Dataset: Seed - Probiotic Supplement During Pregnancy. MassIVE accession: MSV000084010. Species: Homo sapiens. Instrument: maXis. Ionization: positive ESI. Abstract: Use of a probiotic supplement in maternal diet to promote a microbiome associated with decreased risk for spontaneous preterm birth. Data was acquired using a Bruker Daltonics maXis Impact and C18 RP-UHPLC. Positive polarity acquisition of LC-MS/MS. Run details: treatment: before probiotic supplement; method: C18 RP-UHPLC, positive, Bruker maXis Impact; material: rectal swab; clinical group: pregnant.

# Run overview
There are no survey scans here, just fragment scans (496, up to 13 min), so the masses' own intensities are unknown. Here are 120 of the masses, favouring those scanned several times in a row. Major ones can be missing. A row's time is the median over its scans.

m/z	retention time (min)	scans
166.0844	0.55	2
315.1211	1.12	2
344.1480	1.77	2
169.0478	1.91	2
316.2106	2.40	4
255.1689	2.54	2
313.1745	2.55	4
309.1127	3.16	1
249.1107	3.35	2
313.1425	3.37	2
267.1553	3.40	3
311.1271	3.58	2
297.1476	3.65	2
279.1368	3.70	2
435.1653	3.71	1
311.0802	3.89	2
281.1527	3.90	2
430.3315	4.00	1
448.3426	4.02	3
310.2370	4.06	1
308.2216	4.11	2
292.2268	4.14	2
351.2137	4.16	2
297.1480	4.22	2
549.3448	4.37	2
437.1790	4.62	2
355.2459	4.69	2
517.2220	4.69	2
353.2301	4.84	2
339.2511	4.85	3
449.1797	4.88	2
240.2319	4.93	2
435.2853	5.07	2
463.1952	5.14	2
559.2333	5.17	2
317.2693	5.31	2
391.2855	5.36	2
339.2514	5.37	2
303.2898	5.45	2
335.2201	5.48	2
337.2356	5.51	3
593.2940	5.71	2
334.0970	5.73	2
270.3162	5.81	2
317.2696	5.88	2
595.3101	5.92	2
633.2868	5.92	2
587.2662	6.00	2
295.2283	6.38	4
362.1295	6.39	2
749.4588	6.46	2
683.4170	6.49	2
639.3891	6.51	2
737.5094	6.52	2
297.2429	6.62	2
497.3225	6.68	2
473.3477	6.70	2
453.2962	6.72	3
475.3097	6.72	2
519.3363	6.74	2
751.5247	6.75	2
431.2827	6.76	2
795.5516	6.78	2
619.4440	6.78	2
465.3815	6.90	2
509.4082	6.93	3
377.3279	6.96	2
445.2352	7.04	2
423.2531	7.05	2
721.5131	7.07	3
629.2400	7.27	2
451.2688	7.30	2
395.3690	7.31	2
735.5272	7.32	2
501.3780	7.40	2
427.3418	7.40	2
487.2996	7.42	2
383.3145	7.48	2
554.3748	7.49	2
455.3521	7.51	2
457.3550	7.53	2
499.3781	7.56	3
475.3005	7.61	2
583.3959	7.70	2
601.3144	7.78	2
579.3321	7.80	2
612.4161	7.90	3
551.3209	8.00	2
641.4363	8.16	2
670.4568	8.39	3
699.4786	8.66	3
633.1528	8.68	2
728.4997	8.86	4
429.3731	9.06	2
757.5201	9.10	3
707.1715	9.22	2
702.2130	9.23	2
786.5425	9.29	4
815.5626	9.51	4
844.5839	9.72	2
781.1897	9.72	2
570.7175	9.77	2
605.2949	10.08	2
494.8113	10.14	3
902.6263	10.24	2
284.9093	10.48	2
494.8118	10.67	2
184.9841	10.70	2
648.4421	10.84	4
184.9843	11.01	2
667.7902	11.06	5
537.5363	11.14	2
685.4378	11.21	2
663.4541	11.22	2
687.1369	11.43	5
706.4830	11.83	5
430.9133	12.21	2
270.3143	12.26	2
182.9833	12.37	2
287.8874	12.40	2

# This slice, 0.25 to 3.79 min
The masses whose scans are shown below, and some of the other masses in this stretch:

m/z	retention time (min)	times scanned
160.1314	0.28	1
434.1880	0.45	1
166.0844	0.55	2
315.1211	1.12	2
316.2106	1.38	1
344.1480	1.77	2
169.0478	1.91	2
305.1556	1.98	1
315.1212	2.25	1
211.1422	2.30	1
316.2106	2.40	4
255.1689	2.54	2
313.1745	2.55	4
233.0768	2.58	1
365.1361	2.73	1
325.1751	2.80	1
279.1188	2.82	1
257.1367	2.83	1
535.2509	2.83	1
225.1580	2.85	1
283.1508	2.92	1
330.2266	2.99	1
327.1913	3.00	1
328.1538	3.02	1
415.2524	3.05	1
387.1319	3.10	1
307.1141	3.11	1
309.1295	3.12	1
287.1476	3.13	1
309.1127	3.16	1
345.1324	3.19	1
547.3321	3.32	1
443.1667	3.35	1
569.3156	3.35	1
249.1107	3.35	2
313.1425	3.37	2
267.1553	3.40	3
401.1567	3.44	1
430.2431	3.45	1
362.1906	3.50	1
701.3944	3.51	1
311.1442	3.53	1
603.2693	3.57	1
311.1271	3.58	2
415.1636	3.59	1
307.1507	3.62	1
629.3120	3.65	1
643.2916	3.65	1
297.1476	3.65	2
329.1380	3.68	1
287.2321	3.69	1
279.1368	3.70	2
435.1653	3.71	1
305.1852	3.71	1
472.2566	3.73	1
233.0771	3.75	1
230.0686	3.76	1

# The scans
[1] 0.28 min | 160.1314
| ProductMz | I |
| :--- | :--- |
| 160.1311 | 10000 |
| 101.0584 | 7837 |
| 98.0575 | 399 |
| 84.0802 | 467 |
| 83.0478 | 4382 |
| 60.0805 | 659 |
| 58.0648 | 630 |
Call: Ion formula C8H18NO2+; adduct and structure open.
Annotated peaks: m/z 160.1311 precursor | m/z 101.0584 C5H9O2+ | m/z 98.0575 C5H8NO+ | m/z 84.0802 C5H10N+ | m/z 83.0478 C5H7O+ | m/z 60.0805 C3H10N+ | m/z 58.0648 C3H8N+

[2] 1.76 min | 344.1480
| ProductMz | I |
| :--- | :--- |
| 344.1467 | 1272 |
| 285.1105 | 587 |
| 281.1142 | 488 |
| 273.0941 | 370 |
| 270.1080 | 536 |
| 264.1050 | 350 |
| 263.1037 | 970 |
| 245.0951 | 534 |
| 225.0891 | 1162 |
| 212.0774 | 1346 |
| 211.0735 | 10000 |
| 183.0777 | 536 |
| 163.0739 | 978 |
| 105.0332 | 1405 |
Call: Tentative composition C19H22NO5+.
Annotated peaks: m/z 344.1467 precursor | m/z 285.1105 C17H17O4+ | m/z 281.1142 C18H17O3+ | m/z 270.1080 C16H16NO3+ | m/z 263.1037 C18H15O2+ | m/z 245.0951 C18H13O+ | m/z 225.0891 C15H13O2+ | m/z 211.0735 C14H11O2+ | m/z 183.0777 C13H11O+ | m/z 163.0739 C10H11O2+ | m/z 105.0332 C7H5O+

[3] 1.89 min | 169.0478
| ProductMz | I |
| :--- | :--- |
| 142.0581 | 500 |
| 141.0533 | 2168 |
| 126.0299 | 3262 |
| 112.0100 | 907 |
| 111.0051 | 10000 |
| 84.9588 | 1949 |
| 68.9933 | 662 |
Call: Tentatively 2,6-Dimethoxyquinone, COC1=CC(=O)C=C(OC)C1=O (C8H8O4, [M+H]+). Class: Organooxygen compounds.
Structure candidates for C8H8O4 [M+H]+, most likely first: 2,6-Dimethoxyquinone, COC1=CC(=O)C=C(OC)C1=O, p=0.60 | 2,5-Dimethoxy-1,4-benzoquinone, COC1=CC(=O)C(OC)=CC1=O, p=0.14 | 4,5-dimethoxycyclohexa-3,5-diene-1,2-dione, COC1=CC(=O)C(=O)C=C1OC, p=0.05 | 3,5-dimethoxycyclohexa-3,5-diene-1,2-dione, COC1=CC(=O)C(=O)C(OC)=C1, p=0.04 | other, p=0.17
Annotated peaks: m/z 141.0533 C7H9O3+ | m/z 111.0051 C5H3O3+

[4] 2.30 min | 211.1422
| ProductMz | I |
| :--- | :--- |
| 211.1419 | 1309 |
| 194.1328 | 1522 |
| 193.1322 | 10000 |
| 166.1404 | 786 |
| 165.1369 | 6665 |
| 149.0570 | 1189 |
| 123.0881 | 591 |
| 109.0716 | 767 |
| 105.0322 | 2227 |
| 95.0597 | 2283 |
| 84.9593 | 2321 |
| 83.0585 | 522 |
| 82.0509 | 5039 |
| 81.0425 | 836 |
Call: Ion C11H19N2O2+, likely [M+H]+ of C11H18N2O2; structure open. Class: Fatty Acyls.
Structure candidates for C11H18N2O2 [M+H]+, most likely first: 8-(1H-imidazol-5-yl)octanoic acid, O=C(O)CCCCCCCc1cnc[nH]1, p=0.44 | other, p=0.56
Annotated peaks: m/z 211.1419 precursor | m/z 193.1322 C11H17N2O+ | m/z 165.1369 C10H17N2+ | m/z 105.0322 C7H5O+ | m/z 95.0597 C5H7N2+ | m/z 83.0585 C4H7N2+ | m/z 81.0425 C4H5N2+

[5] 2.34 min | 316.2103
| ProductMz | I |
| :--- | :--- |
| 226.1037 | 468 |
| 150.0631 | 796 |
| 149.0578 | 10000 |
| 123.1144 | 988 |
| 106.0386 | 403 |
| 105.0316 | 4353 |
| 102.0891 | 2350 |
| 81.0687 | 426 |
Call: A weak lead: CAR 9:1;O, C16H29NO5, [M+H]+. A better scan would help confirm this.
Annotated peaks: m/z 149.0578 C9H9O2+ | m/z 123.1144 C9H15+ | m/z 105.0316 C7H5O+ | m/z 102.0891 C5H12NO+ | m/z 81.0687 C6H9+

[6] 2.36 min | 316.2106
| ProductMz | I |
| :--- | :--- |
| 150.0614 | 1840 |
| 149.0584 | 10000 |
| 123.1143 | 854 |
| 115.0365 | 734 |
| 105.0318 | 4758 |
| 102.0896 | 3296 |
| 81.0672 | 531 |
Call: A weak lead: CAR 9:1;O, C16H29NO5, [M+H]+. A better scan would help confirm this.
Annotated peaks: m/z 149.0584 C9H9O2+ | m/z 123.1143 C9H15+ | m/z 115.0365 C5H7O3+ | m/z 105.0318 C7H5O+ | m/z 102.0896 C5H12NO+

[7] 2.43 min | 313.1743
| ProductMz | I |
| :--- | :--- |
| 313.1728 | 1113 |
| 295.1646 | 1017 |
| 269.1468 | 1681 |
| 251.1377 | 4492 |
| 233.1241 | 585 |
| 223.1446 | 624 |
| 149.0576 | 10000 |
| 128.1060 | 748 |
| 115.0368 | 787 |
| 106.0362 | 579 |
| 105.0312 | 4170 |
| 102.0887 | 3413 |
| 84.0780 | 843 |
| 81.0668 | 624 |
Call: Tentative formulas, best first: C15H25N2O5+ 0.23. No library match.

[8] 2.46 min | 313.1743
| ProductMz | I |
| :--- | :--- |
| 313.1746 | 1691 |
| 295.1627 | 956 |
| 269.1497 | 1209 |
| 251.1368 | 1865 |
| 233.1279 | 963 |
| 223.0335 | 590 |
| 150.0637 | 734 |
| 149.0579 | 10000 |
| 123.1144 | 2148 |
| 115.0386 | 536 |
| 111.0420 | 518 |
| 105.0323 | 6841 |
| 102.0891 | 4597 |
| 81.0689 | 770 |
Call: Tentative composition C15H25N2O5+. A better scan would help confirm this.
Annotated peaks: m/z 313.1746 precursor | m/z 295.1627 C15H23N2O4+ | m/z 269.1497 C13H21N2O4+ | m/z 251.1368 C13H19N2O3+ | m/z 233.1279 C13H17N2O2+ | m/z 149.0579 C9H9O2+ | m/z 123.1144 C9H15+ | m/z 115.0386 C5H7O3+ | m/z 111.0420 C6H7O2+ | m/z 105.0323 C7H5O+ | m/z 102.0891 C5H12NO+ | m/z 81.0689 C6H9+

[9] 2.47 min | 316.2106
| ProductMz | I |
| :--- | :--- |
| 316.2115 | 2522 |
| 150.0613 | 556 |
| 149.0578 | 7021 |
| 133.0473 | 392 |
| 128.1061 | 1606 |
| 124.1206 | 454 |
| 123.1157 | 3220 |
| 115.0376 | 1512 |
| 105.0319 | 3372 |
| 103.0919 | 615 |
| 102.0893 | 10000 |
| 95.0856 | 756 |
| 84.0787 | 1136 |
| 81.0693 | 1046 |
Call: Ion C16H30NO5+, likely [M+H]+ of C16H29NO5; structure open. Class: Fatty Acyls.
Structure candidates for C16H29NO5 [M+H]+, most likely first: COC(=O)CCC(=O)OCCN1C(C)(C)CC(O)CC1(C)C, p=0.21 | COC(=O)CCC(=O)OC1CC(C)(C)N(CCO)C(C)(C)C1 (in silico), p=0.06 | other, p=0.73
Annotated peaks: m/z 316.2115 precursor | m/z 149.0578 C9H9O2+ | m/z 128.1061 C7H14NO+ | m/z 123.1157 C9H15+ | m/z 115.0376 C5H7O3+ | m/z 105.0319 C7H5O+ | m/z 102.0893 C5H12NO+ | m/z 95.0856 C7H11+ | m/z 84.0787 C5H10N+ | m/z 81.0693 C6H9+

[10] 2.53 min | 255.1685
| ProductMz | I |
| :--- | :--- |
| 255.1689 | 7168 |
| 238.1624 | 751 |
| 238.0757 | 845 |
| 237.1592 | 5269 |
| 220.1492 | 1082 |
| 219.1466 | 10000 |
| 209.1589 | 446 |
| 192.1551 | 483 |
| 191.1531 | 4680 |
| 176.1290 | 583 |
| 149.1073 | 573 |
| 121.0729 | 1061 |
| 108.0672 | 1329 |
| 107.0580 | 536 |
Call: Ion C13H23N2O3+, likely [M+H]+ of C13H22N2O3; structure open.
Structure candidates for C13H22N2O3 [M+H]+, most likely first: O=C(O)CCCCCCCCC(O)c1cnc[nH]1 (in silico), p=0.11 | other, p=0.89
Annotated peaks: m/z 255.1689 precursor | m/z 237.1592 C13H21N2O2+ | m/z 219.1466 C13H19N2O+ | m/z 191.1531 C12H19N2+ | m/z 149.1073 C9H13N2+ | m/z 107.0580 C6H7N2+

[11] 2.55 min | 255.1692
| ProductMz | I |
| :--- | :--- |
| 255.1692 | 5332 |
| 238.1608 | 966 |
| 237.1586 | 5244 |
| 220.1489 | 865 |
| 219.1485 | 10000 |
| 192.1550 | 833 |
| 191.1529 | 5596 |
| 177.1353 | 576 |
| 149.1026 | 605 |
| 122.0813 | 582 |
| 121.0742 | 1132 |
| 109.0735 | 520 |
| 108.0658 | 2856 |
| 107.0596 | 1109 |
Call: Ion formula C13H23N2O3+; adduct and structure open.
Structure candidates for C13H22N2O3 [M+H]+, most likely first: O=C(O)CCCCCCCCC(O)c1cnc[nH]1 (in silico), p=0.11 | other, p=0.89
Annotated peaks: m/z 255.1692 precursor | m/z 237.1586 C13H21N2O2+ | m/z 219.1485 C13H19N2O+ | m/z 191.1529 C12H19N2+ | m/z 122.0813 C4H12NO3+ | m/z 121.0742 C7H9N2+ | m/z 109.0735 C6H9N2+ | m/z 108.0658 C3H10NO3+ | m/z 107.0596 C6H7N2+

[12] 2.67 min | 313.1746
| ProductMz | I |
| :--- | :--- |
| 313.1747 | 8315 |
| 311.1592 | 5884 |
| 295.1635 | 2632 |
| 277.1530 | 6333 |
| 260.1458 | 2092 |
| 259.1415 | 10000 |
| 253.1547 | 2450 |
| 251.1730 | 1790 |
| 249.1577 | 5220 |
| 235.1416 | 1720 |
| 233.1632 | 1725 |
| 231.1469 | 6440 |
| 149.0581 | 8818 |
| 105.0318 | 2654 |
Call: Ion formula C15H25N2O5+; adduct and structure open.
Annotated peaks: m/z 313.1747 precursor | m/z 295.1635 C15H23N2O4+ | m/z 277.1530 C15H21N2O3+ | m/z 259.1415 C15H19N2O2+ | m/z 253.1547 C13H21N2O3+ | m/z 251.1730 C14H23N2O2+ | m/z 249.1577 C14H21N2O2+ | m/z 235.1416 C13H19N2O2+ | m/z 233.1632 C14H21N2O+ | m/z 231.1469 C14H19N2O+ | m/z 149.0581 C9H9O2+ | m/z 105.0318 C7H5O+

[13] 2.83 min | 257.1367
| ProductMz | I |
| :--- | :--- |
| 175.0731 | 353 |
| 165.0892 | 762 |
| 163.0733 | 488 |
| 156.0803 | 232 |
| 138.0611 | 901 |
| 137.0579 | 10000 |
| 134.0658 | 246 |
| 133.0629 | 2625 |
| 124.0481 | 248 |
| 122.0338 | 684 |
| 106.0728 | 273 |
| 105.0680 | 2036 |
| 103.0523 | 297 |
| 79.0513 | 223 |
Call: Ion C13H21O5+, likely [M+H]+ of C13H20O5; structure open.
Structure candidates for C13H20O5 [M+H]+, most likely first: 2-[4-(3-Hydroxypropyl)-2-methoxyphenoxy]-1,3-propanediol, COc1cc(CCCO)ccc1OC(CO)CO, p=0.50 | other, p=0.50
Annotated peaks: m/z 165.0892 C10H13O2+ | m/z 163.0733 C10H11O2+ | m/z 137.0579 C8H9O2+ | m/z 133.0629 C9H9O+ | m/z 105.0680 C8H9+

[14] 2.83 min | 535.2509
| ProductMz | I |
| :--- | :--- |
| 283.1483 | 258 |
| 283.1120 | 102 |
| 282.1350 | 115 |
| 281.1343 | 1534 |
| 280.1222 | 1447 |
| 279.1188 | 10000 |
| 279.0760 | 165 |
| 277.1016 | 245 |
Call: Elutes with scan 13, and the two masses fit one molecule, C13H20O5, as [M+H]+ there and [2M+Na]+ here. That would make the ion C26H40NaO10+.

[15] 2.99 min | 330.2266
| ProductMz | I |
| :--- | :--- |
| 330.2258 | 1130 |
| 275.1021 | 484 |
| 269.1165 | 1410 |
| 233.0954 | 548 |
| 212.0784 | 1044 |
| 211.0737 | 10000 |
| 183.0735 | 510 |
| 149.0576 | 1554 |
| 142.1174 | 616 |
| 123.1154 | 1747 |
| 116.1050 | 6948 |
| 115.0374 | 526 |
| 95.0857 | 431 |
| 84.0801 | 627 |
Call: Ion formula C17H32NO5+; adduct and structure open. A better scan would help confirm this. Some main peaks are unassigned, so the spectrum may be mixed.

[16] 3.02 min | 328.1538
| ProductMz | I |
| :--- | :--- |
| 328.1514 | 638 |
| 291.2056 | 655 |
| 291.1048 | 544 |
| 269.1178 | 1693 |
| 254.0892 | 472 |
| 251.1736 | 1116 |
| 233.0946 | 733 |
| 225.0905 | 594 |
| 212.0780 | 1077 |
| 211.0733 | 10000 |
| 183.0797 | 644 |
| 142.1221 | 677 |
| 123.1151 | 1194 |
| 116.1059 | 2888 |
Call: Ion formula C19H22NO4+; adduct and structure open.
Annotated peaks: m/z 328.1514 precursor | m/z 269.1178 C17H17O3+ | m/z 233.0946 C17H13O+ | m/z 225.0905 C15H13O2+ | m/z 211.0733 C14H11O2+ | m/z 183.0797 C13H11O+ | m/z 142.1221 C8H16NO+ | m/z 123.1151 C9H15+ | m/z 116.1059 C6H14NO+

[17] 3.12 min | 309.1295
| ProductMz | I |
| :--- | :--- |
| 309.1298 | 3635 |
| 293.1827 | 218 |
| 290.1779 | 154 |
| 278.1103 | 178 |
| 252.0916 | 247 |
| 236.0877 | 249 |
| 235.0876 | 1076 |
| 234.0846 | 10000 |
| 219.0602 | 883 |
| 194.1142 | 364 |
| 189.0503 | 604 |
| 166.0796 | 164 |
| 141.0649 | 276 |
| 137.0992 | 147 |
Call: Ion C14H22NaO6+, likely [M+Na]+ of C14H22O6; structure open.
Structure candidates for C14H22O6 [M+Na]+, most likely first: COc1cc(CCCO)cc(OC)c1OC(CO)CO, p=0.48 | other, p=0.52
Annotated peaks: m/z 309.1298 precursor | m/z 219.0602 C10H12NaO4+ | m/z 189.0503 C9H10NaO3+

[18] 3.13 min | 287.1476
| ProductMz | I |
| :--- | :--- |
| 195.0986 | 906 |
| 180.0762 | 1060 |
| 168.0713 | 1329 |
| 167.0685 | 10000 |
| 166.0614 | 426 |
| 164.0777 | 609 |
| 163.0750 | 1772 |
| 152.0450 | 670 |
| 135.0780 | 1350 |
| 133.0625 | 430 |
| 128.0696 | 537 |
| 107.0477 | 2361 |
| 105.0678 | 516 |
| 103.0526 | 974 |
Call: Appears at about the same time as scan 17, and the two masses fit one molecule, C14H22O6, as [M+Na]+ there and [M+H]+ here. Tentatively COc1cc(CCCO)cc(OC)c1OC(CO)CO (C14H22O6, [M+H]+). Class: Benzene and substituted derivatives.
Structure candidates for C14H22O6 [M+H]+, most likely first: COc1cc(CCCO)cc(OC)c1OC(CO)CO, p=0.63 | other, p=0.37
Annotated peaks: m/z 195.0986 C11H15O3+ | m/z 167.0685 C9H11O3+ | m/z 135.0780 C9H11O+ | m/z 133.0625 C9H9O+ | m/z 107.0477 C7H7O+ | m/z 105.0678 C8H9+ | m/z 103.0526 C8H7+

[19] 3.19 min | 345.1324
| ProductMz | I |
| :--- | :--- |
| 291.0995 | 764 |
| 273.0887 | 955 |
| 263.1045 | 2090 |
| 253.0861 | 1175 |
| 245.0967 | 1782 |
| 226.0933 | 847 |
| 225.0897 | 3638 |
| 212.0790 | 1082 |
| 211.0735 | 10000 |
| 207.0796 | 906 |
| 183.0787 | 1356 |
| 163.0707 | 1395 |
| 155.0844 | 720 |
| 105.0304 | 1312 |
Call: Ion C19H21O6+, likely [M+H]+ of C19H20O6; structure open.
Structure candidates for C19H20O6 [M+H]+, most likely first: carpinontriol B, O=C1CCc2ccc(O)c(c2)-c2cc(ccc2O)CC(O)C(O)C1O, p=0.14 | Carpinontriol A, O=C1CC(O)C(O)Cc2ccc(O)c(c2)-c2cc(ccc2O)CC1O, p=0.11 | O=C1CC(O)Cc2ccc(O)c(c2)-c2cc(ccc2O)CC(O)C1O, p=0.05 | other, p=0.70
Annotated peaks: m/z 291.0995 C19H15O3+ | m/z 273.0887 C19H13O2+ | m/z 263.1045 C18H15O2+ | m/z 253.0861 C16H13O3+ | m/z 245.0967 C18H13O+ | m/z 225.0897 C15H13O2+ | m/z 211.0735 C14H11O2+ | m/z 207.0796 C15H11O+ | m/z 183.0787 C13H11O+ | m/z 155.0844 C12H11+

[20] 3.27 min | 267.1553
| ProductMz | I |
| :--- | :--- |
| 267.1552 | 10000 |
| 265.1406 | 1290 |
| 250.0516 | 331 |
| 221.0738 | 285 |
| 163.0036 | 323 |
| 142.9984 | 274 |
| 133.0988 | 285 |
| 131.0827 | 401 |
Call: Tentative composition C13H24NaO4+. A better scan would help confirm this.

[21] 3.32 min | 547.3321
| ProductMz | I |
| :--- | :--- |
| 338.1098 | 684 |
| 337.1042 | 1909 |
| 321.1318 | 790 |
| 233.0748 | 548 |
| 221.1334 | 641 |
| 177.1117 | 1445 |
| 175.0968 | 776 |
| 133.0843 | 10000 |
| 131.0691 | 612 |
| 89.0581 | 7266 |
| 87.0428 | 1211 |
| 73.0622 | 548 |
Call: [M+H]+ of C24H50O13, probably dodecaethylene glycol, OCCOCCOCCOCCOCCOCCOCCOCCOCCOCCOCCOCCO. Class: Organooxygen compounds.
Structure candidates for C24H50O13 [M+H]+, most likely first: dodecaethylene glycol, OCCOCCOCCOCCOCCOCCOCCOCCOCCOCCOCCOCCO, p=0.82 | other, p=0.18
Annotated peaks: m/z 221.1334 C17H17+ | m/z 177.1117 C8H17O4+ | m/z 175.0968 C8H15O4+ | m/z 133.0843 C6H13O3+ | m/z 131.0691 C6H11O3+ | m/z 89.0581 C4H9O2+ | m/z 87.0428 C4H7O2+

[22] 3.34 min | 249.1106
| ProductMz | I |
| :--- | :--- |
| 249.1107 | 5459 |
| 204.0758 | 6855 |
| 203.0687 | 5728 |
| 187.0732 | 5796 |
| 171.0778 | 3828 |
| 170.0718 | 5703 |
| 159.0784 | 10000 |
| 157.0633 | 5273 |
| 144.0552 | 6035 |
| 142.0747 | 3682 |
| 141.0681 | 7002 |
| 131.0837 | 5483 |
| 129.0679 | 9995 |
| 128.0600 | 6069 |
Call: Ion formula C14H17O4+; adduct and structure open.
Annotated peaks: m/z 249.1107 precursor | m/z 203.0687 C12H11O3+ | m/z 187.0732 C12H11O2+ | m/z 171.0778 C12H11O+ | m/z 159.0784 C11H11O+ | m/z 157.0633 C11H9O+ | m/z 141.0681 C11H9+ | m/z 131.0837 C10H11+ | m/z 129.0679 C10H9+

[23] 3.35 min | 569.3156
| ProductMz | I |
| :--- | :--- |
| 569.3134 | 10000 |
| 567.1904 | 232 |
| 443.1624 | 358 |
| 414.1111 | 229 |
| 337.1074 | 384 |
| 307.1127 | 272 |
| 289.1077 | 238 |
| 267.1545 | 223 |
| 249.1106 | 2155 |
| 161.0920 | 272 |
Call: Comes out with scan 21, and together they fit one molecule, C24H50O13, as [M+H]+ there and [M+Na]+ here. [M+Na]+ of C24H50O13, probably dodecaethylene glycol, OCCOCCOCCOCCOCCOCCOCCOCCOCCOCCOCCOCCO. Class: Organooxygen compounds. This ion alone may not settle the call.
Annotated peaks: m/z 569.3134 precursor | m/z 337.1074 C11H22NaO10+

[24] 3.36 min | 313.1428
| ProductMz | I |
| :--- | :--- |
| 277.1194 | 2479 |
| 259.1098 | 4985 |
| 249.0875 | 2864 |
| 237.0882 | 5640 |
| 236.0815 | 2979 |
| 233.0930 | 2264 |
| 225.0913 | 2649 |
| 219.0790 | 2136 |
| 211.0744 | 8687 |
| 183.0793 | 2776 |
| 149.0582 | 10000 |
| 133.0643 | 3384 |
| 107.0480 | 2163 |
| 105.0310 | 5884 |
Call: Ion C19H21O4+, likely [M+H]+ of C19H20O4; structure open.
Annotated peaks: m/z 277.1194 C19H17O2+ | m/z 259.1098 C19H15O+ | m/z 249.0875 C17H13O2+ | m/z 237.0882 C16H13O2+ | m/z 233.0930 C17H13O+ | m/z 225.0913 C15H13O2+ | m/z 219.0790 C16H11O+ | m/z 211.0744 C14H11O2+ | m/z 183.0793 C13H11O+ | m/z 149.0582 C9H9O2+ | m/z 133.0643 C9H9O+ | m/z 107.0480 C7H7O+ | m/z 105.0310 C7H5O+

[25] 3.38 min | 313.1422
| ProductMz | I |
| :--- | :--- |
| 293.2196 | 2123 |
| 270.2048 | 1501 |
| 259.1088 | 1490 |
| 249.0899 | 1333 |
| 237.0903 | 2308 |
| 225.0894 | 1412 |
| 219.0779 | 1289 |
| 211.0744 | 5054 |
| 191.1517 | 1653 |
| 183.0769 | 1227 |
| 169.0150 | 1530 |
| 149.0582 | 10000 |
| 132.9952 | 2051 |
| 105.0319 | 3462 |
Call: Tentative composition C19H21O4+.
Annotated peaks: m/z 259.1088 C19H15O+ | m/z 249.0899 C17H13O2+ | m/z 237.0903 C16H13O2+ | m/z 225.0894 C15H13O2+ | m/z 219.0779 C16H11O+ | m/z 211.0744 C14H11O2+ | m/z 149.0582 C9H9O2+ | m/z 105.0319 C7H5O+

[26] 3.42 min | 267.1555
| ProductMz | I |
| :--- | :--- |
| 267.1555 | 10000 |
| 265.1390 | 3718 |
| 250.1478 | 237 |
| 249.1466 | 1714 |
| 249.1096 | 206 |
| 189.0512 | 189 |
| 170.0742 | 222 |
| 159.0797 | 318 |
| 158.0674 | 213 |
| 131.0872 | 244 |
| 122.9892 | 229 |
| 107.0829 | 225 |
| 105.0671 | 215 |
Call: Ion formula C13H24NaO4+; adduct and structure open. A better scan would help confirm this.

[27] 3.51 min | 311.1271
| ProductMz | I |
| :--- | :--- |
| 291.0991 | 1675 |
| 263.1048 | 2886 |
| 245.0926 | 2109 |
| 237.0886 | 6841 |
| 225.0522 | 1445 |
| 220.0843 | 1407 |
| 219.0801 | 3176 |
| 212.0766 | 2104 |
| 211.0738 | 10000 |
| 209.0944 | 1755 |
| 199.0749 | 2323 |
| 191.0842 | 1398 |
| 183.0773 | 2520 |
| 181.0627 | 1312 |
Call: Ion C19H19O4+, likely [M+H]+ of C19H18O4; structure open.
Structure candidates for C19H18O4 [M+H]+, most likely first: O=C1CCc2ccc(O)c(c2)-c2cc(ccc2O)CCC2OC12, p=0.13 | O=C1Cc2ccc(O)c(c2)-c2cc(ccc2O)CCCC2OC12, p=0.11 | O=C1C=CCCc2ccc(O)c(c2)-c2cc(ccc2O)CC1O, p=0.05 | c1cc2c(cc1OCC1CO1)Cc1cc(OCC3CO3)ccc1-2, p=0.04 | other, p=0.67
Annotated peaks: m/z 263.1048 C18H15O2+ | m/z 245.0926 C18H13O+ | m/z 237.0886 C16H13O2+ | m/z 225.0522 C14H9O3+ | m/z 219.0801 C16H11O+ | m/z 211.0738 C14H11O2+ | m/z 209.0944 C15H13O+ | m/z 199.0749 C13H11O2+ | m/z 191.0842 C15H11+ | m/z 183.0773 C13H11O+ | m/z 181.0627 C13H9O+

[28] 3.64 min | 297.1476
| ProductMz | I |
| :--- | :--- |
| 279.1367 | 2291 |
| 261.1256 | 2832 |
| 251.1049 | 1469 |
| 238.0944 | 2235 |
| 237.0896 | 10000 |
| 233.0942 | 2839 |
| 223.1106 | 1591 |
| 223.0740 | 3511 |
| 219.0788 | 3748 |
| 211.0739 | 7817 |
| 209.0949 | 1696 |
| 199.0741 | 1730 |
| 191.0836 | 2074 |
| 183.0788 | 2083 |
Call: Ion C19H21O3+, likely [M+H]+ of C19H20O3; structure open.
Annotated peaks: m/z 279.1367 C19H19O2+ | m/z 261.1256 C19H17O+ | m/z 251.1049 C17H15O2+ | m/z 237.0896 C16H13O2+ | m/z 233.0942 C17H13O+ | m/z 223.1106 C16H15O+ | m/z 223.0740 C15H11O2+ | m/z 219.0788 C16H11O+ | m/z 211.0739 C14H11O2+ | m/z 209.0949 C15H13O+ | m/z 199.0741 C13H11O2+ | m/z 191.0836 C15H11+ | m/z 183.0788 C13H11O+

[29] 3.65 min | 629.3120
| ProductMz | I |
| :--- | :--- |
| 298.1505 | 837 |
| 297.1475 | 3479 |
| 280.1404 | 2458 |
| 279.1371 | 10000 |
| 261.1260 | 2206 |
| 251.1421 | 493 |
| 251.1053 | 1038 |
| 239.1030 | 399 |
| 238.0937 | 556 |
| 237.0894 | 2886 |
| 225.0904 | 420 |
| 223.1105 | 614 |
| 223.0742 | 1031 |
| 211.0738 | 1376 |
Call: Ion formula C38H45O8+; adduct and structure open.
Annotated peaks: m/z 297.1475 C19H21O3+ | m/z 279.1371 C19H19O2+ | m/z 261.1260 C19H17O+ | m/z 251.1421 C18H19O+ | m/z 251.1053 C17H15O2+ | m/z 237.0894 C16H13O2+ | m/z 225.0904 C15H13O2+ | m/z 223.1105 C16H15O+ | m/z 223.0742 C15H11O2+ | m/z 211.0738 C14H11O2+

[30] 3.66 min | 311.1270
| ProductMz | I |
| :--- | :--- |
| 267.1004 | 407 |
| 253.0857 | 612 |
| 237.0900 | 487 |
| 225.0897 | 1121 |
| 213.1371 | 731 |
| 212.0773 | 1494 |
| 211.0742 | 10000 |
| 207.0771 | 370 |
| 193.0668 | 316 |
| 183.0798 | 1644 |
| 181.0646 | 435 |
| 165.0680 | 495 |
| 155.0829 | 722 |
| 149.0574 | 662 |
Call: Ion C19H19O4+, likely [M+H]+ of C19H18O4; structure open.
Structure candidates for C19H18O4 [M+H]+, most likely first: O=C1CCc2ccc(O)c(c2)-c2cc(ccc2O)CCC(=O)C1 (in silico), p=0.07 | O=C1C=CC(O)Cc2ccc(O)c(c2)-c2cc(ccc2O)CC1, p=0.06 | other, p=0.87
Annotated peaks: m/z 267.1004 C17H15O3+ | m/z 253.0857 C16H13O3+ | m/z 237.0900 C16H13O2+ | m/z 225.0897 C15H13O2+ | m/z 211.0742 C14H11O2+ | m/z 183.0798 C13H11O+ | m/z 181.0646 C13H9O+ | m/z 165.0680 C13H9+ | m/z 155.0829 C12H11+ | m/z 149.0574 C9H9O2+

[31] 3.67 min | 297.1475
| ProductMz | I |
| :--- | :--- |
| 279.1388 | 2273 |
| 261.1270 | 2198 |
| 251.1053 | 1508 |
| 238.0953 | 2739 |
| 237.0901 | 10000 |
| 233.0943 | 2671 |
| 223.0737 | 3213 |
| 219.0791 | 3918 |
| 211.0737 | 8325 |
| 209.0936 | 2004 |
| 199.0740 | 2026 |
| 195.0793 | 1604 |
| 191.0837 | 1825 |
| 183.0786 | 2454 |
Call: Ion formula C19H21O3+; adduct and structure open.
Annotated peaks: m/z 279.1388 C19H19O2+ | m/z 261.1270 C19H17O+ | m/z 251.1053 C17H15O2+ | m/z 237.0901 C16H13O2+ | m/z 233.0943 C17H13O+ | m/z 223.0737 C15H11O2+ | m/z 219.0791 C16H11O+ | m/z 211.0737 C14H11O2+ | m/z 209.0936 C15H13O+ | m/z 199.0740 C13H11O2+ | m/z 195.0793 C14H11O+ | m/z 191.0837 C15H11+ | m/z 183.0786 C13H11O+

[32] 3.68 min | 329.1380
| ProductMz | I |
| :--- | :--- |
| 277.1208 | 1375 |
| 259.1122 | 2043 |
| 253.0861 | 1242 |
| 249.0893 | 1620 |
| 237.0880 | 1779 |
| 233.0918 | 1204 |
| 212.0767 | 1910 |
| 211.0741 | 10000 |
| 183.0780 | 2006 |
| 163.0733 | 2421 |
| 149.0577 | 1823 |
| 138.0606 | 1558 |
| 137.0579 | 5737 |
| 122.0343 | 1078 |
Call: Tentative composition C19H21O5+.
Structure candidates for C19H20O5 [M+H]+, most likely first: Casuarinondiol, O=C1CCC(O)Cc2ccc(O)c(c2)-c2cc(ccc2O)CC1O, p=0.05 | COc1cc(CC2COC(=O)C2Cc2ccc(O)cc2)ccc1O, p=0.03 | COc1cc(CC2C(=O)OCC2Cc2ccc(O)cc2)ccc1O, p=0.03 | other, p=0.89
Annotated peaks: m/z 253.0861 C16H13O3+ | m/z 249.0893 C17H13O2+ | m/z 237.0880 C16H13O2+ | m/z 211.0741 C14H11O2+ | m/z 183.0780 C13H11O+ | m/z 163.0733 C10H11O2+ | m/z 149.0577 C9H9O2+ | m/z 137.0579 C8H9O2+

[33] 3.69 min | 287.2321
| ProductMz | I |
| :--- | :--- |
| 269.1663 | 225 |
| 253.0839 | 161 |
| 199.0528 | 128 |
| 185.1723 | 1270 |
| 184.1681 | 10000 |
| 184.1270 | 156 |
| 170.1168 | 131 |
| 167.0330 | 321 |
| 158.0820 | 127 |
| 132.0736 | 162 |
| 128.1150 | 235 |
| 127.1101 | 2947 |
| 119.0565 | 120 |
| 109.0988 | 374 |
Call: [M+H]+ of C15H30N2O3, probably carboxymethyl-dimethyl-[3-(octanoylamino)propyl]azanium, CCCCCCCC(=O)NCCC[N+](C)(C)CC(=O)[O-].
Structure candidates for C15H30N2O3 [M+H]+, most likely first: carboxymethyl-dimethyl-[3-(octanoylamino)propyl]azanium, CCCCCCCC(=O)NCCC[N+](C)(C)CC(=O)[O-], p=0.82 | other, p=0.18
Annotated peaks: m/z 184.1681 C11H22NO+ | m/z 127.1101 C8H15O+

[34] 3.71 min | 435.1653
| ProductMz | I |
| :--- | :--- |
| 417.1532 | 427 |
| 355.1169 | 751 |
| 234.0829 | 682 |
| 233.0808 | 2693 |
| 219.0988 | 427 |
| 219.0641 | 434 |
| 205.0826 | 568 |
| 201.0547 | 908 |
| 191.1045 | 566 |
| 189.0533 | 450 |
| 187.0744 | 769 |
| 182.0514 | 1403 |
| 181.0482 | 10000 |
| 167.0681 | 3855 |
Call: Ion C22H27O9+, likely [M+H]+ of C22H26O9; structure open. Class: Furanoid lignans.
Structure candidates for C22H26O9 [M+H]+, most likely first: Ciwujiatone, COc1cc(C(=O)C2COC(c3cc(OC)c(O)c(OC)c3)C2CO)cc(OC)c1O, p=0.45 | COc1cc(C2OCC3C2COC3(O)c2cc(OC)c(O)c(OC)c2)cc(OC)c1O (in silico), p=0.03 | other, p=0.52
Annotated peaks: m/z 417.1532 C22H25O8+ | m/z 355.1169 C20H19O6+ | m/z 233.0808 C13H13O4+ | m/z 219.0988 C13H15O3+ | m/z 219.0641 C12H11O4+ | m/z 205.0826 C12H13O3+ | m/z 201.0547 C12H9O3+ | m/z 191.1045 C12H15O2+ | m/z 189.0533 C11H9O3+ | m/z 187.0744 C12H11O2+ | m/z 181.0482 C9H9O4+ | m/z 167.0681 C9H11O3+

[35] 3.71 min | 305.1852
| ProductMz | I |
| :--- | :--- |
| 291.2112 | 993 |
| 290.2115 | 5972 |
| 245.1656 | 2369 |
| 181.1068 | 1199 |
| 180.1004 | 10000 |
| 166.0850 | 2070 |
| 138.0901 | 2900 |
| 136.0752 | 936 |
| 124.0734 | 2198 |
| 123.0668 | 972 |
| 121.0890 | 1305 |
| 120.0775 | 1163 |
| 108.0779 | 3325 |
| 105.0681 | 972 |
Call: Ion formula C17H25N2O3+; adduct and structure open. A better scan would help confirm this.
Annotated peaks: m/z 245.1656 C15H21N2O+ | m/z 180.1004 C10H14NO2+ | m/z 166.0850 C9H12NO2+ | m/z 138.0901 C8H12NO+ | m/z 136.0752 C8H10NO+ | m/z 124.0734 C7H10NO+ | m/z 105.0681 C8H9+

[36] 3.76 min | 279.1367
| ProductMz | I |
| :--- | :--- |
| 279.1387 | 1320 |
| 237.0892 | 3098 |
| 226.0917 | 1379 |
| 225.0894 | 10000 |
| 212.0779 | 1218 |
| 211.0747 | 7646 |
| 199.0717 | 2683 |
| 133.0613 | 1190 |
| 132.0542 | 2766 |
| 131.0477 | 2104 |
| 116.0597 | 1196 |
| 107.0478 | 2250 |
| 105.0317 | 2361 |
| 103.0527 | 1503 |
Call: Appears at about the same time as scan 28, and the two masses fit one molecule, C19H20O3, as [M+H]+ there and [M+H-H2O]+ here. So this ion is probably C19H19O2+.
Annotated peaks: m/z 279.1387 precursor | m/z 237.0892 C16H13O2+ | m/z 225.0894 C15H13O2+ | m/z 211.0747 C14H11O2+ | m/z 131.0477 C9H7O+ | m/z 107.0478 C7H7O+ | m/z 105.0317 C7H5O+ | m/z 103.0527 C8H7+

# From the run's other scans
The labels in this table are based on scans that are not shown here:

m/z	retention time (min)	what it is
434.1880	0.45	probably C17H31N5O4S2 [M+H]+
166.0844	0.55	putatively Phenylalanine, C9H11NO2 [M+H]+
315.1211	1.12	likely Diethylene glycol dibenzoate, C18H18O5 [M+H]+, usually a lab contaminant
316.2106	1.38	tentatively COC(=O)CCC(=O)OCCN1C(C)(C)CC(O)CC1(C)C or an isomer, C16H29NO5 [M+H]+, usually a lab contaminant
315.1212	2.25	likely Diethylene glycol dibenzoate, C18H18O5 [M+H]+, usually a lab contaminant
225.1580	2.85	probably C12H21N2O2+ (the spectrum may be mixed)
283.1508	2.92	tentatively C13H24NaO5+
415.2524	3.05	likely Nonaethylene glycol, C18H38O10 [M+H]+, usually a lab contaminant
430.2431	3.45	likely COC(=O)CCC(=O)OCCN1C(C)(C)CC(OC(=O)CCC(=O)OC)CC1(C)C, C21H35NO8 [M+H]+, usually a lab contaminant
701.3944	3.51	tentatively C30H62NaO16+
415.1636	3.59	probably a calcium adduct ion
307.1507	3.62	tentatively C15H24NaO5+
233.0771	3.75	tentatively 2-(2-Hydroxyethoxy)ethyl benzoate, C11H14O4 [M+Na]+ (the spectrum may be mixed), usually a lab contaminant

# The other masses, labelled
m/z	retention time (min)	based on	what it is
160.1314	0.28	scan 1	C8H18NO2+
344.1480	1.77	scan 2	tentatively C19H22NO5+
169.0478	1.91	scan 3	tentatively 2,6-Dimethoxyquinone, C8H8O4 [M+H]+
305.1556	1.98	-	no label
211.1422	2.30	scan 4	probably C11H18N2O2 [M+H]+
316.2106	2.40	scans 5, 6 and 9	tentatively CAR 9:1;O, C16H29NO5 [M+H]+
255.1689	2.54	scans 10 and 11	probably C13H22N2O3 [M+H]+
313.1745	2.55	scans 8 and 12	tentatively C15H25N2O5+
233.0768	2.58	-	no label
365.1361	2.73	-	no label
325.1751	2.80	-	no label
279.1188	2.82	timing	probably [M+Na]+ of the molecule that gives 257.1367 (C13H20O5)
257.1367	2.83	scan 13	probably C13H20O5 [M+H]+
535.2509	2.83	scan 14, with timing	probably [2M+Na]+ of the molecule that gives 257.1367 (C13H20O5)
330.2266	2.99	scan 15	probably C17H32NO5+ (the spectrum may be mixed)
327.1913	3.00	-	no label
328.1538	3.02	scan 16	C19H22NO4+
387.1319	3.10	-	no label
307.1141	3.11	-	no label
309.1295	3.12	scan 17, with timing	probably [M+Na]+ of the molecule that gives 287.1476 (tentatively COc1cc(CCCO)cc(OC)c1OC(CO)CO)
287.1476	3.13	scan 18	tentatively COc1cc(CCCO)cc(OC)c1OC(CO)CO, C14H22O6 [M+H]+
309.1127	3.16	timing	probably [M+H-2H2O]+ of the molecule that gives 345.1324 (C19H20O6)
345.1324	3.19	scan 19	probably C19H20O6 [M+H]+
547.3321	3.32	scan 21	likely dodecaethylene glycol, C24H50O13 [M+H]+, usually a lab contaminant
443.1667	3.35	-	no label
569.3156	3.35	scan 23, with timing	probably [M+Na]+ of the molecule that gives 547.3321 (likely dodecaethylene glycol), usually a lab contaminant
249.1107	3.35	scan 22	C14H17O4+
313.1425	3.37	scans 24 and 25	probably C19H20O4 [M+H]+
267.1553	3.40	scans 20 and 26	tentatively C13H24NaO4+
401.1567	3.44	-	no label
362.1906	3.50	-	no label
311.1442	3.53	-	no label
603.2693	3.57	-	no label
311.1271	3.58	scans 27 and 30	probably C19H18O4 [M+H]+
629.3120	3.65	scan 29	C38H45O8+
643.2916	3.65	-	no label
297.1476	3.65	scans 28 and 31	probably C19H20O3 [M+H]+
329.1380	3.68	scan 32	tentatively C19H21O5+
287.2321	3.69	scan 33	likely carboxymethyl-dimethyl-[3-(octanoylamino)propyl]azanium, C15H30N2O3 [M+H]+, usually a lab contaminant
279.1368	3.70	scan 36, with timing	probably [M+H-H2O]+ of the molecule that gives 297.1476 (C19H20O3)
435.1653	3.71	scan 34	probably C22H26O9 [M+H]+
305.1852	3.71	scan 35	probably C17H25N2O3+
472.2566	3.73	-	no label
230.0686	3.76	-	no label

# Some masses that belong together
- At 2.83 min, 3 masses probably come from one molecule, C13H20O5: 257.1367 [M+H]+, 279.1188 [M+Na]+ and 535.2509 [2M+Na]+.
- At 3.13 min, 2 masses probably come from one molecule, tentatively COc1cc(CCCO)cc(OC)c1OC(CO)CO (C14H22O6): 287.1476 [M+H]+ and 309.1295 [M+Na]+.
- At 3.19 min, 2 masses probably come from one molecule, C19H20O6: 345.1324 [M+H]+ and 309.1127 [M+H-2H2O]+.
- At 3.32 min, 2 masses probably come from one molecule, likely dodecaethylene glycol (C24H50O13), usually a lab contaminant: 547.3321 [M+H]+ and 569.3156 [M+Na]+.
- At 3.65 min, 2 masses probably come from one molecule, C19H20O3: 297.1476 [M+H]+ and 279.1368 [M+H-H2O]+.